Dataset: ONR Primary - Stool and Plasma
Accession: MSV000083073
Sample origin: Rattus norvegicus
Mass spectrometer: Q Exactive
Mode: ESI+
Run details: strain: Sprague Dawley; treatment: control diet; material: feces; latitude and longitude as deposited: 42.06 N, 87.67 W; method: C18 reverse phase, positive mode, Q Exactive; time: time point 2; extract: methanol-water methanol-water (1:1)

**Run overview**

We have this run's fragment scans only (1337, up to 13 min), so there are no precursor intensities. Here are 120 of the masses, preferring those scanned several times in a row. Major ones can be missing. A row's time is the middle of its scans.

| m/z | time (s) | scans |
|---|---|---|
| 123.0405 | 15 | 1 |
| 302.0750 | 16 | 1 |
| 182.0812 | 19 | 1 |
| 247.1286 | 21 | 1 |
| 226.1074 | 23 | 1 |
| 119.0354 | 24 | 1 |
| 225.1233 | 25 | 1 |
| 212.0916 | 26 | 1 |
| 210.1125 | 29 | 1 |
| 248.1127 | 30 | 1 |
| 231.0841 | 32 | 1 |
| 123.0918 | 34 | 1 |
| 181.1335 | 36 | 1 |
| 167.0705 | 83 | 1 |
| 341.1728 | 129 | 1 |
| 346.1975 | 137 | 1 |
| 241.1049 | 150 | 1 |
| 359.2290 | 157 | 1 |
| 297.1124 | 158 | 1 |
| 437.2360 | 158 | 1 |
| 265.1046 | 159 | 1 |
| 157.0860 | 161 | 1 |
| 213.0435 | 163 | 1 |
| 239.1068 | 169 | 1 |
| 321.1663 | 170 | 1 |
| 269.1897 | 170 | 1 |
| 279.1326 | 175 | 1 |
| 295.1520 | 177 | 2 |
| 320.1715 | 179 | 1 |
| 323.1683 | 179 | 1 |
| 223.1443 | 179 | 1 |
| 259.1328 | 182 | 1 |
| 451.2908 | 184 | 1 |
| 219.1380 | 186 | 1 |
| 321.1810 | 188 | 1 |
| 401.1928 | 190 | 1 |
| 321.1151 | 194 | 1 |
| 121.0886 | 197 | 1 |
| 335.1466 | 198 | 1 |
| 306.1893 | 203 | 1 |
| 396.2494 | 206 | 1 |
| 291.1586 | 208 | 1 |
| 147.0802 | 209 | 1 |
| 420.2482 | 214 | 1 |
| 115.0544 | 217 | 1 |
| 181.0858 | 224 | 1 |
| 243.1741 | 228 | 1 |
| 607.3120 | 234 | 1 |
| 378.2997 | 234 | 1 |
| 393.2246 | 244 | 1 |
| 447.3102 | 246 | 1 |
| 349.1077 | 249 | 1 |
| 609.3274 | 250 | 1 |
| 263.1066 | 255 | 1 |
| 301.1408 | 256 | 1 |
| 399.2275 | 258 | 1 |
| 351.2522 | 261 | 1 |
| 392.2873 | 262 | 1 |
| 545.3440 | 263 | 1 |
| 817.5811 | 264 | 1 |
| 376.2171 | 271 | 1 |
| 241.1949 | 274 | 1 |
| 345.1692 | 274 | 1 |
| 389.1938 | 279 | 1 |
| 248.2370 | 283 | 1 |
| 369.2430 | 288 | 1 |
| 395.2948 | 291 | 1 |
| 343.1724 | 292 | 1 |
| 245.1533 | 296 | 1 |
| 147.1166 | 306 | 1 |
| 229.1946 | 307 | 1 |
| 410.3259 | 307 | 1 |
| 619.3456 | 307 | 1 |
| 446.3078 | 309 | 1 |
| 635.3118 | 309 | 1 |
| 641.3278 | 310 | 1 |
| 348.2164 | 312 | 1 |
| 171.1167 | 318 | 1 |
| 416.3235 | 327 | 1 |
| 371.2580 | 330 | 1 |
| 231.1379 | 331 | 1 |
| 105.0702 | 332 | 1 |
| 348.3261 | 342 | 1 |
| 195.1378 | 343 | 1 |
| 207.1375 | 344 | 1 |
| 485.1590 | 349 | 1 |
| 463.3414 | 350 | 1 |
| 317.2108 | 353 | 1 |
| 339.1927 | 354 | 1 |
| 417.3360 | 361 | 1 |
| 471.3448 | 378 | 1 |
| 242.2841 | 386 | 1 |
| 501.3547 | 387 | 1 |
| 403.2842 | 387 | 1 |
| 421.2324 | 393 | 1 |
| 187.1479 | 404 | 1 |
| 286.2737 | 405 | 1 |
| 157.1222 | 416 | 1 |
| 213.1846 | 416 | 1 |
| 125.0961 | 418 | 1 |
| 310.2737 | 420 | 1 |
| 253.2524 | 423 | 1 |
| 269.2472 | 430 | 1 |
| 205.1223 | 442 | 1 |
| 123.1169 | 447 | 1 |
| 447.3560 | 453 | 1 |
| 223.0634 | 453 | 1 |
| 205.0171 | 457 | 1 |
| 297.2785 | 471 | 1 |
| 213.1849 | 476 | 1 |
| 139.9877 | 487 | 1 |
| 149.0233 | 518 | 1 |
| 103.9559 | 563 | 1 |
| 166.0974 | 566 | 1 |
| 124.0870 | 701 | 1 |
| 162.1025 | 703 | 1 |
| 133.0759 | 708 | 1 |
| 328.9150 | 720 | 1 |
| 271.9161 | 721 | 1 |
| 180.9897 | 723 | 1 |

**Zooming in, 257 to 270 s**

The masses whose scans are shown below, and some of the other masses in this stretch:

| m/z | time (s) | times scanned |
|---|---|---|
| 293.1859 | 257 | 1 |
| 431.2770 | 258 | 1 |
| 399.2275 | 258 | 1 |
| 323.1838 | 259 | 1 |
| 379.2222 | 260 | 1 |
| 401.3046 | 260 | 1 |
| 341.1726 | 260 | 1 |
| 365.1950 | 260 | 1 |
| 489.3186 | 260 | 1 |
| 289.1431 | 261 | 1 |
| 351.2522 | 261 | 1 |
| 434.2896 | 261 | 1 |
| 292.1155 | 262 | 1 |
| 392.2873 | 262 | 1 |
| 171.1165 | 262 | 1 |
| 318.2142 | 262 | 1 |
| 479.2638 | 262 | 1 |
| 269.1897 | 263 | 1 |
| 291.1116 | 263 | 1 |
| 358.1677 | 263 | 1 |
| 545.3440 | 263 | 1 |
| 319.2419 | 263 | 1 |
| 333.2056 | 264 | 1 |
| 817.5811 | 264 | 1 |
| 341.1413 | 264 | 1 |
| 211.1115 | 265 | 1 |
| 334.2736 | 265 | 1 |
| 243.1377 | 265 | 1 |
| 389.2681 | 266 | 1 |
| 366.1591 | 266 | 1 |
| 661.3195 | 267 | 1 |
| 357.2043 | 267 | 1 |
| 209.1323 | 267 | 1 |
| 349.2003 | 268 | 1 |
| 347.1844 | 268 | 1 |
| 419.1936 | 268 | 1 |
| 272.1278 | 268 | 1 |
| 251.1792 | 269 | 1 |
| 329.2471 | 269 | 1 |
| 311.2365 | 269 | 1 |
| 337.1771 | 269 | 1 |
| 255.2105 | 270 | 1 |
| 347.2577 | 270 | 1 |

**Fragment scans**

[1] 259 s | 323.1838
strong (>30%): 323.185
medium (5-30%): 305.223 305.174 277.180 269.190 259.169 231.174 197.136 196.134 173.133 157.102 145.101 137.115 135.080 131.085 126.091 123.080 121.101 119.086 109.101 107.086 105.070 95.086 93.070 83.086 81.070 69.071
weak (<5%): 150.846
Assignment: Best ion formula, uncertain: C18H27O5+. This scan alone may not settle the call. Confidence 0.77.
Fragment ions: 69.071 C5H9+; 81.070 C6H9+; 83.086 C6H11+; 93.070 C7H9+; 95.086 C7H11+; 105.070 C8H9+; 107.086 C8H11+; 109.101 C8H13+; 119.086 C9H11+; 121.101 C9H13+; 123.080 C8H11O+; 131.085 C10H11+; 135.080 C9H11O+; 145.101 C11H13+; 157.102 C12H13+; 173.133 C13H17+; 231.174 C16H23O+ (loss of C2H4O4); 259.169 C17H23O2+ (loss of CH2O2 + H2O); 277.180 C17H25O3+ (loss of CH2O2); 305.174 C18H25O4+ (loss of H2O); 323.185 C18H27O5+ precursor

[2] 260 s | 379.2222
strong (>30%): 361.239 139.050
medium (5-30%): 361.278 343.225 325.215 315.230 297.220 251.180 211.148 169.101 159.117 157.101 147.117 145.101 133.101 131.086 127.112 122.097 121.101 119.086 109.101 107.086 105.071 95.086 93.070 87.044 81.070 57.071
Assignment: Low-mass fragments fit 169.101 C13H13+, 159.117 C12H15+, 157.101 C12H13+, 147.117 C11H15+, 145.101 C11H13+, 139.050 C6H7N2O2+, 133.101 C10H13+, 131.086 C10H11+, 127.112 C8H15O+, 122.097 C8H12N+, 121.101 C9H13+, 119.086 C9H11+, 109.101 C8H13+, 107.086 C8H11+, 95.086 C7H11+, 93.070 C7H9+, 87.044 C4H7O2+, 81.070 C6H9+. No formula scored well. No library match.

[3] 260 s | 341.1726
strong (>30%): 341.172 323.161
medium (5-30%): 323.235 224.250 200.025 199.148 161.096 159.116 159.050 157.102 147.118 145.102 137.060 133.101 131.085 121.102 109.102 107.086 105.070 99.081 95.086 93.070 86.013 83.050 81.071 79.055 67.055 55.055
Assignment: Best ion formula, uncertain: C19H26NaO4+. This ion alone may not settle the call. Confidence 0.60.
Fragment ions: 55.055 C4H7+; 67.055 C5H7+; 79.055 C6H7+; 81.071 C6H9+; 83.050 C5H7O+; 93.070 C7H9+; 95.086 C7H11+; 99.081 C6H11O+; 105.070 C8H9+; 107.086 C8H11+; 109.102 C8H13+; 121.102 C9H13+; 131.085 C10H11+; 133.101 C10H13+; 137.060 C8H9O2+; 145.102 C11H13+; 147.118 C11H15+; 157.102 C12H13+; 159.116 C12H15+; 161.096 C11H13O+; 199.148 C15H19+; 323.161 C19H24NaO3+ (loss of H2O); 341.172 C19H26NaO4+ precursor

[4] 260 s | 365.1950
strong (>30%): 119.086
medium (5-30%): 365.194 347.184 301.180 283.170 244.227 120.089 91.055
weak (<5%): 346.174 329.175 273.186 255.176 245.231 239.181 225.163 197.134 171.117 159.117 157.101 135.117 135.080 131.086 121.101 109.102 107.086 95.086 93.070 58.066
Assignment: C20H29O6+; most likely C20H28O6 as [M+H]+. No structure assigned. This scan alone may not settle the call. Confidence 0.74.
Chance of each structure for C20H28O6 [M+H]+: 7% Epinodosinol, C=C1C2CC(O)C3C(C2)(C(=O)OC2CCC(C)(C)C4C(O)OCC243)C1O; 3% Andrographic acid, C=C1CCC2C(C)(CO)C(O)CCC2(C)C1C=CC(=CC(=O)O)C(=O)O; 90% something else
Fragment ions: 91.055 C7H7+; 95.086 C7H11+; 119.086 C9H11+; 273.186 C18H25O2+ (loss of C2H4O4); 283.170 C19H23O2+; 301.180 C19H25O3+ (loss of CH2O2 + H2O); 365.194 C20H29O6+ precursor

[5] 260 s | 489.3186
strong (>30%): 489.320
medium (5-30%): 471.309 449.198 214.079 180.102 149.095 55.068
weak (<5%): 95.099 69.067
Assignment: Best ion formula, uncertain: C27H46NaO6+.

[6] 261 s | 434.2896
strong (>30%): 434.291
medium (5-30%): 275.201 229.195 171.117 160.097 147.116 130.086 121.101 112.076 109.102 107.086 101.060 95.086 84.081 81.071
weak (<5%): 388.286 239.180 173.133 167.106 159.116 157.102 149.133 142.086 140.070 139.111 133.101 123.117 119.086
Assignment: Ion formula C25H40NO5+; adduct and structure open. Confidence 0.99.
Fragment ions: 81.071 C6H9+; 84.081 C5H10N+; 95.086 C7H11+; 101.060 C5H9O2+; 107.086 C8H11+; 109.102 C8H13+; 112.076 C6H10NO+; 119.086 C9H11+; 121.101 C9H13+; 123.117 C9H15+; 130.086 C6H12NO2+; 133.101 C10H13+; 139.111 C9H15O+; 140.070 C7H10NO2+; 142.086 C7H12NO2+; 147.116 C11H15+; 149.133 C11H17+; 157.102 C12H13+; 159.116 C12H15+; 160.097 C7H14NO3+; 171.117 C13H15+; 173.133 C13H17+; 229.195 C17H25+; 239.180 C18H23+; 275.201 C18H27O2+; 434.291 C25H40NO5+ precursor

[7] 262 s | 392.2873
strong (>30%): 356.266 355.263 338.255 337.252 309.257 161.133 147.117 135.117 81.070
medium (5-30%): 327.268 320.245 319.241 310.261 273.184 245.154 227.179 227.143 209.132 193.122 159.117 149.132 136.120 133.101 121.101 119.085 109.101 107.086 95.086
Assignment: [M+H]+ of C24H38O4; probably 12-Ketolithocholic acid, CC(CCC(=O)O)C1CCC2C3CCC4CC(O)CCC4(C)C3CC(=O)C12C or a near isomer. The selected precursor is its M+1 isotope peak. Confidence 0.78.

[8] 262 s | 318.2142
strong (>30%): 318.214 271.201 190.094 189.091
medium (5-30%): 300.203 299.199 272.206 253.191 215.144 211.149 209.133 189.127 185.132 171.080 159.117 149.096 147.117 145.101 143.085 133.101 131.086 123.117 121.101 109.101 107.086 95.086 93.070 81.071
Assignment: Ion formula C20H29O3+; adduct and structure open. The selected precursor is its M+1 isotope peak. Confidence 0.93.

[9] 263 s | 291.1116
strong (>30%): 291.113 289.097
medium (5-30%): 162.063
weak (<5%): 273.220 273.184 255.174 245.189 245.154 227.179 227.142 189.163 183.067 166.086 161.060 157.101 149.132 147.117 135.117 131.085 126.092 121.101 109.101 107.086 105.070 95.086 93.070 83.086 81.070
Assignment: No formula scored well. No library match.

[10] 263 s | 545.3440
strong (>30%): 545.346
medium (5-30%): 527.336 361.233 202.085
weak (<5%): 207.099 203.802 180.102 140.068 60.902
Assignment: Best ion formula, uncertain: C30H50NaO7+.

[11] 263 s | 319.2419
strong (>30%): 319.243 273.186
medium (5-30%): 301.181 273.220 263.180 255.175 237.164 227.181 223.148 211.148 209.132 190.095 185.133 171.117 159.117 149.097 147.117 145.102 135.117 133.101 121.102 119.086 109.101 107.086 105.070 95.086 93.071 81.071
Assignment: Best ion formula, uncertain: C24H31+. Confidence 0.53.
Fragment ions: 81.071 C6H9+; 93.071 C7H9+; 95.086 C7H11+; 105.070 C8H9+; 107.086 C8H11+; 109.101 C8H13+; 119.086 C9H11+; 121.102 C9H13+; 133.101 C10H13+; 135.117 C10H15+; 145.102 C11H13+; 147.117 C11H15+; 159.117 C12H15+; 171.117 C13H15+; 185.133 C14H17+; 209.132 C16H17+; 211.148 C16H19+; 223.148 C17H19+ (loss of C7H12); 237.164 C18H21+ (loss of C6H10); 263.180 C20H23+ (loss of C4H8); 319.243 C24H31+ precursor

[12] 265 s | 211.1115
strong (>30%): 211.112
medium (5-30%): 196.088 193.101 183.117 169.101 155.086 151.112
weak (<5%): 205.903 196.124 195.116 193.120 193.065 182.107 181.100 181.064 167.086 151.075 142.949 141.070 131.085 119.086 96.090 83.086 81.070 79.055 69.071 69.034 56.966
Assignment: C15H15O+; most likely C15H14O as [M+H]+. No structure assigned. Confidence 0.82.
Fragment ions: 69.034 C4H5O+; 69.071 C5H9+; 79.055 C6H7+; 81.070 C6H9+; 119.086 C9H11+ (loss of C6H4O); 131.085 C10H11+ (loss of C5H4O); 141.070 C11H9+ (loss of C4H6O); 155.086 C12H11+ (loss of C3H4O); 167.086 C13H11+ (loss of C2H4O); 169.101 C13H13+ (loss of C2H2O); 181.064 C13H9O+ (loss of C2H6); 183.117 C14H15+ (loss of CO); 193.101 C15H13+ (loss of H2O); 196.088 C14H12O+•; 211.112 C15H15O+ precursor

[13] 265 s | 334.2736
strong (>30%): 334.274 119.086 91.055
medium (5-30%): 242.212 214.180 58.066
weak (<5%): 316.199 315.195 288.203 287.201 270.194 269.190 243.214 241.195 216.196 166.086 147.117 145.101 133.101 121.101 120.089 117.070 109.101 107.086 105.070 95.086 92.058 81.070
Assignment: C21H36NO2+; most likely C21H36NO2 as [M]+. No structure assigned. Confidence 0.81.
Chance of each structure for C21H36NO2 [M]+: 12% C[N+](C)(CCCCCCCCCCCC(=O)O)Cc1ccccc1 (in silico); 4% CCc1ccc(C[N+](C)(C)CCCCCCCCCC(=O)O)cc1 (in silico); 84% something else
Fragment ions: 58.066 C3H8N+; 91.055 C7H7+; 119.086 C9H11+; 214.180 C12H24NO2+; 242.212 C14H28NO2+ (loss of C7H8); 334.274 C21H36NO2+ precursor

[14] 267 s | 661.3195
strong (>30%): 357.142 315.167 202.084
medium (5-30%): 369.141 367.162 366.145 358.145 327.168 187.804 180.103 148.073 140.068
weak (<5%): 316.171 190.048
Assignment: C34H46N4NaO8+; most likely C34H46N4O8 as [M+Na]+. No structure assigned. Confidence 0.70. Class: Tetrapyrroles and derivatives.
Fragment ions: 140.068 C5H11NNaO2+; 148.073 C7H11NNaO+; 180.103 C10H14NO2+; 190.048 C8H9NNaO3+; 202.084 C10H13NNaO2+; 327.168 C17H24N2NaO3+; 357.142 C17H22N2NaO5+; 366.145 C20H20N3O4+; 367.162 C16H23N4O6+; 369.141 C15H21N4O7+

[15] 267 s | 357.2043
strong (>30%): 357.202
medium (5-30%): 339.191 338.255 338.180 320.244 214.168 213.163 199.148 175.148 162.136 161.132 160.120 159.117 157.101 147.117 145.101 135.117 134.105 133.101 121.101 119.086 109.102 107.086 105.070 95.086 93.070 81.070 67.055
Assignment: C20H30NaO4+; most likely C20H30O4 as [M+Na]+. No structure assigned. This scan alone may not settle the call. Confidence 0.72.
Fragment ions: 67.055 C5H7+; 81.070 C6H9+; 93.070 C7H9+; 95.086 C7H11+; 105.070 C8H9+; 107.086 C8H11+; 109.102 C8H13+; 119.086 C9H11+; 121.101 C9H13+; 133.101 C10H13+; 135.117 C10H15+; 145.101 C11H13+; 147.117 C11H15+; 157.101 C12H13+; 159.117 C12H15+; 161.132 C12H17+; 175.148 C13H19+; 199.148 C15H19+; 213.163 C16H21+; 357.202 C20H30NaO4+ precursor

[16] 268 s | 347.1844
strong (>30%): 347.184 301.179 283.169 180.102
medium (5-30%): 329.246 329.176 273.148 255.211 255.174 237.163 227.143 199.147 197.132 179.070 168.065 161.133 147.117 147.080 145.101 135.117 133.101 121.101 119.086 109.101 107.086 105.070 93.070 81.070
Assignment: Best ion formula, uncertain: C20H27O5+. Confidence 0.82.
Chance of each structure for C20H26O5 [M+H]+: 5% C=C1CC23CC1CCC2C12CCC(C)(O)C(C)(C(=O)O1)C2C3C(=O)O; 3% CC1CC2OC(=O)C3(C)CCCC(C)(C23)C12CC(=O)C1(C=COC1)O2; 3% C=C1CC23CC1CC(=O)C2C1(C)CCCC(C)(C(=O)O)C1C3C(=O)O; 89% something else
Fragment ions: 81.070 C6H9+; 93.070 C7H9+; 105.070 C8H9+; 107.086 C8H11+; 109.101 C8H13+; 119.086 C9H11+; 121.101 C9H13+; 133.101 C10H13+; 135.117 C10H15+; 145.101 C11H13+; 147.080 C10H11O+; 147.117 C11H15+; 161.133 C12H17+; 179.070 C10H11O3+; 197.132 C15H17+; 227.143 C16H19O+; 237.163 C18H21+; 255.174 C18H23O+ (loss of C2H4O4); 273.148 C17H21O3+ (loss of C3H6O2); 283.169 C19H23O2+ (loss of CH2O2 + H2O); 301.179 C19H25O3+ (loss of CH2O2); 329.176 C20H25O4+ (loss of H2O); 347.184 C20H27O5+ precursor

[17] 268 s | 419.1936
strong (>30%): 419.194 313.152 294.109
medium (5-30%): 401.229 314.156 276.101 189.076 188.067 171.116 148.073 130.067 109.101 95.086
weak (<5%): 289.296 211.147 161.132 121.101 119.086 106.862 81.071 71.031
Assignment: C23H28N2NaO4+; most likely C23H28N2O4 as [M+Na]+. No structure assigned. This scan alone may not settle the call. Confidence 0.75.
Fragment ions: 81.071 C6H9+; 95.086 C7H11+; 109.101 C8H13+; 119.086 C9H11+; 121.101 C9H13+; 148.073 C7H11NNaO+; 161.132 C12H17+; 188.067 C9H11NNaO2+; 211.147 C16H19+; 294.109 C16H17NNaO3+; 313.152 C16H22N2NaO3+; 419.194 C23H28N2NaO4+ precursor

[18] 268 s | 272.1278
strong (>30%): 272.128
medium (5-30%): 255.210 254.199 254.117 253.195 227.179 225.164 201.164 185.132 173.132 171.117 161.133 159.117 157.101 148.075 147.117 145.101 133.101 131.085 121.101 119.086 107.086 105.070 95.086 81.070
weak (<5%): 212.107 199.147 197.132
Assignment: C16H18NO3+; most likely C16H17NO3 as [M+H]+. No structure assigned. Confidence 0.72.
Fragment ions: 81.070 C6H9+; 95.086 C7H11+; 105.070 C8H9+; 107.086 C8H11+; 119.086 C9H11+; 121.101 C9H13+; 131.085 C10H11+; 133.101 C10H13+; 145.101 C11H13+; 147.117 C11H15+; 148.075 C9H10NO+; 157.101 C12H13+; 159.117 C12H15+; 171.117 C13H15+; 173.132 C13H17+ (loss of C3HNO3); 185.132 C14H17+ (loss of C2HNO3); 197.132 C15H17+ (loss of CHNO3); 212.107 C14H14NO+ (loss of C2H4O2); 254.117 C16H16NO2+ (loss of H2O); 272.128 C16H18NO3+ precursor

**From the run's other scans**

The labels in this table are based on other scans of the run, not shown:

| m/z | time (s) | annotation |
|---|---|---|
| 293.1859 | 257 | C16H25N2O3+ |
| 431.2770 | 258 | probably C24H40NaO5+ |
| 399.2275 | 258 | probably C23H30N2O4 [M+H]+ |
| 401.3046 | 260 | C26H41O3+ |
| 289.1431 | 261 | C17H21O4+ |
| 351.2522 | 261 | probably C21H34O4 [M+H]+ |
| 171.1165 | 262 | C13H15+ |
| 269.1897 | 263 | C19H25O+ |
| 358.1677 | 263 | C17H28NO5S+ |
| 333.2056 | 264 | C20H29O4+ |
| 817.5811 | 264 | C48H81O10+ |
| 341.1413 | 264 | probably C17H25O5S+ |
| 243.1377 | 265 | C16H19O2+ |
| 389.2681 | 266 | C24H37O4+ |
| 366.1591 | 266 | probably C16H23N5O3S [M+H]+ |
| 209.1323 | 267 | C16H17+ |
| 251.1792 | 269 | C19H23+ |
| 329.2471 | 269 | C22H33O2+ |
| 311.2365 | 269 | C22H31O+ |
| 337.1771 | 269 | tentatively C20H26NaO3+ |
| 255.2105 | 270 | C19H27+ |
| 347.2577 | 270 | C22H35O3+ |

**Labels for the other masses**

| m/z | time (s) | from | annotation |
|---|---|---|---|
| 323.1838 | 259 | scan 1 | tentatively C18H27O5+ |
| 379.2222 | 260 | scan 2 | unlabelled |
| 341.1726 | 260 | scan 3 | tentatively C19H26NaO4+ |
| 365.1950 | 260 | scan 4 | probably C20H28O6 [M+H]+ |
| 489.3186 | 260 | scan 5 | tentatively C27H46NaO6+ |
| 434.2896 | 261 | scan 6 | C25H40NO5+ |
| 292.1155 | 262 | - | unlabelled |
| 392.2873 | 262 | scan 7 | perhaps an isotope peak of C24H39O4+ |
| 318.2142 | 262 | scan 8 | perhaps an isotope peak of C20H29O3+ |
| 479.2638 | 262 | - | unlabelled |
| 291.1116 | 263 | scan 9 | unlabelled |
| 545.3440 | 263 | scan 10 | tentatively C30H50NaO7+ |
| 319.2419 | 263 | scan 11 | tentatively C24H31+ |
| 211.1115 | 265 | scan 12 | probably C15H14O [M+H]+ |
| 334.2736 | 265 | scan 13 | probably C21H36NO2 [M]+ |
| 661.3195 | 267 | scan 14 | probably C34H46N4O8 [M+Na]+ |
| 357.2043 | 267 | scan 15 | probably C20H30O4 [M+Na]+ |
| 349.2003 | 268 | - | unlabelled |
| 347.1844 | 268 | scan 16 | tentatively C20H27O5+ |
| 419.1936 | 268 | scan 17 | probably C23H28N2O4 [M+Na]+ |
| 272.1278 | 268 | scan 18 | probably C16H17NO3 [M+H]+ |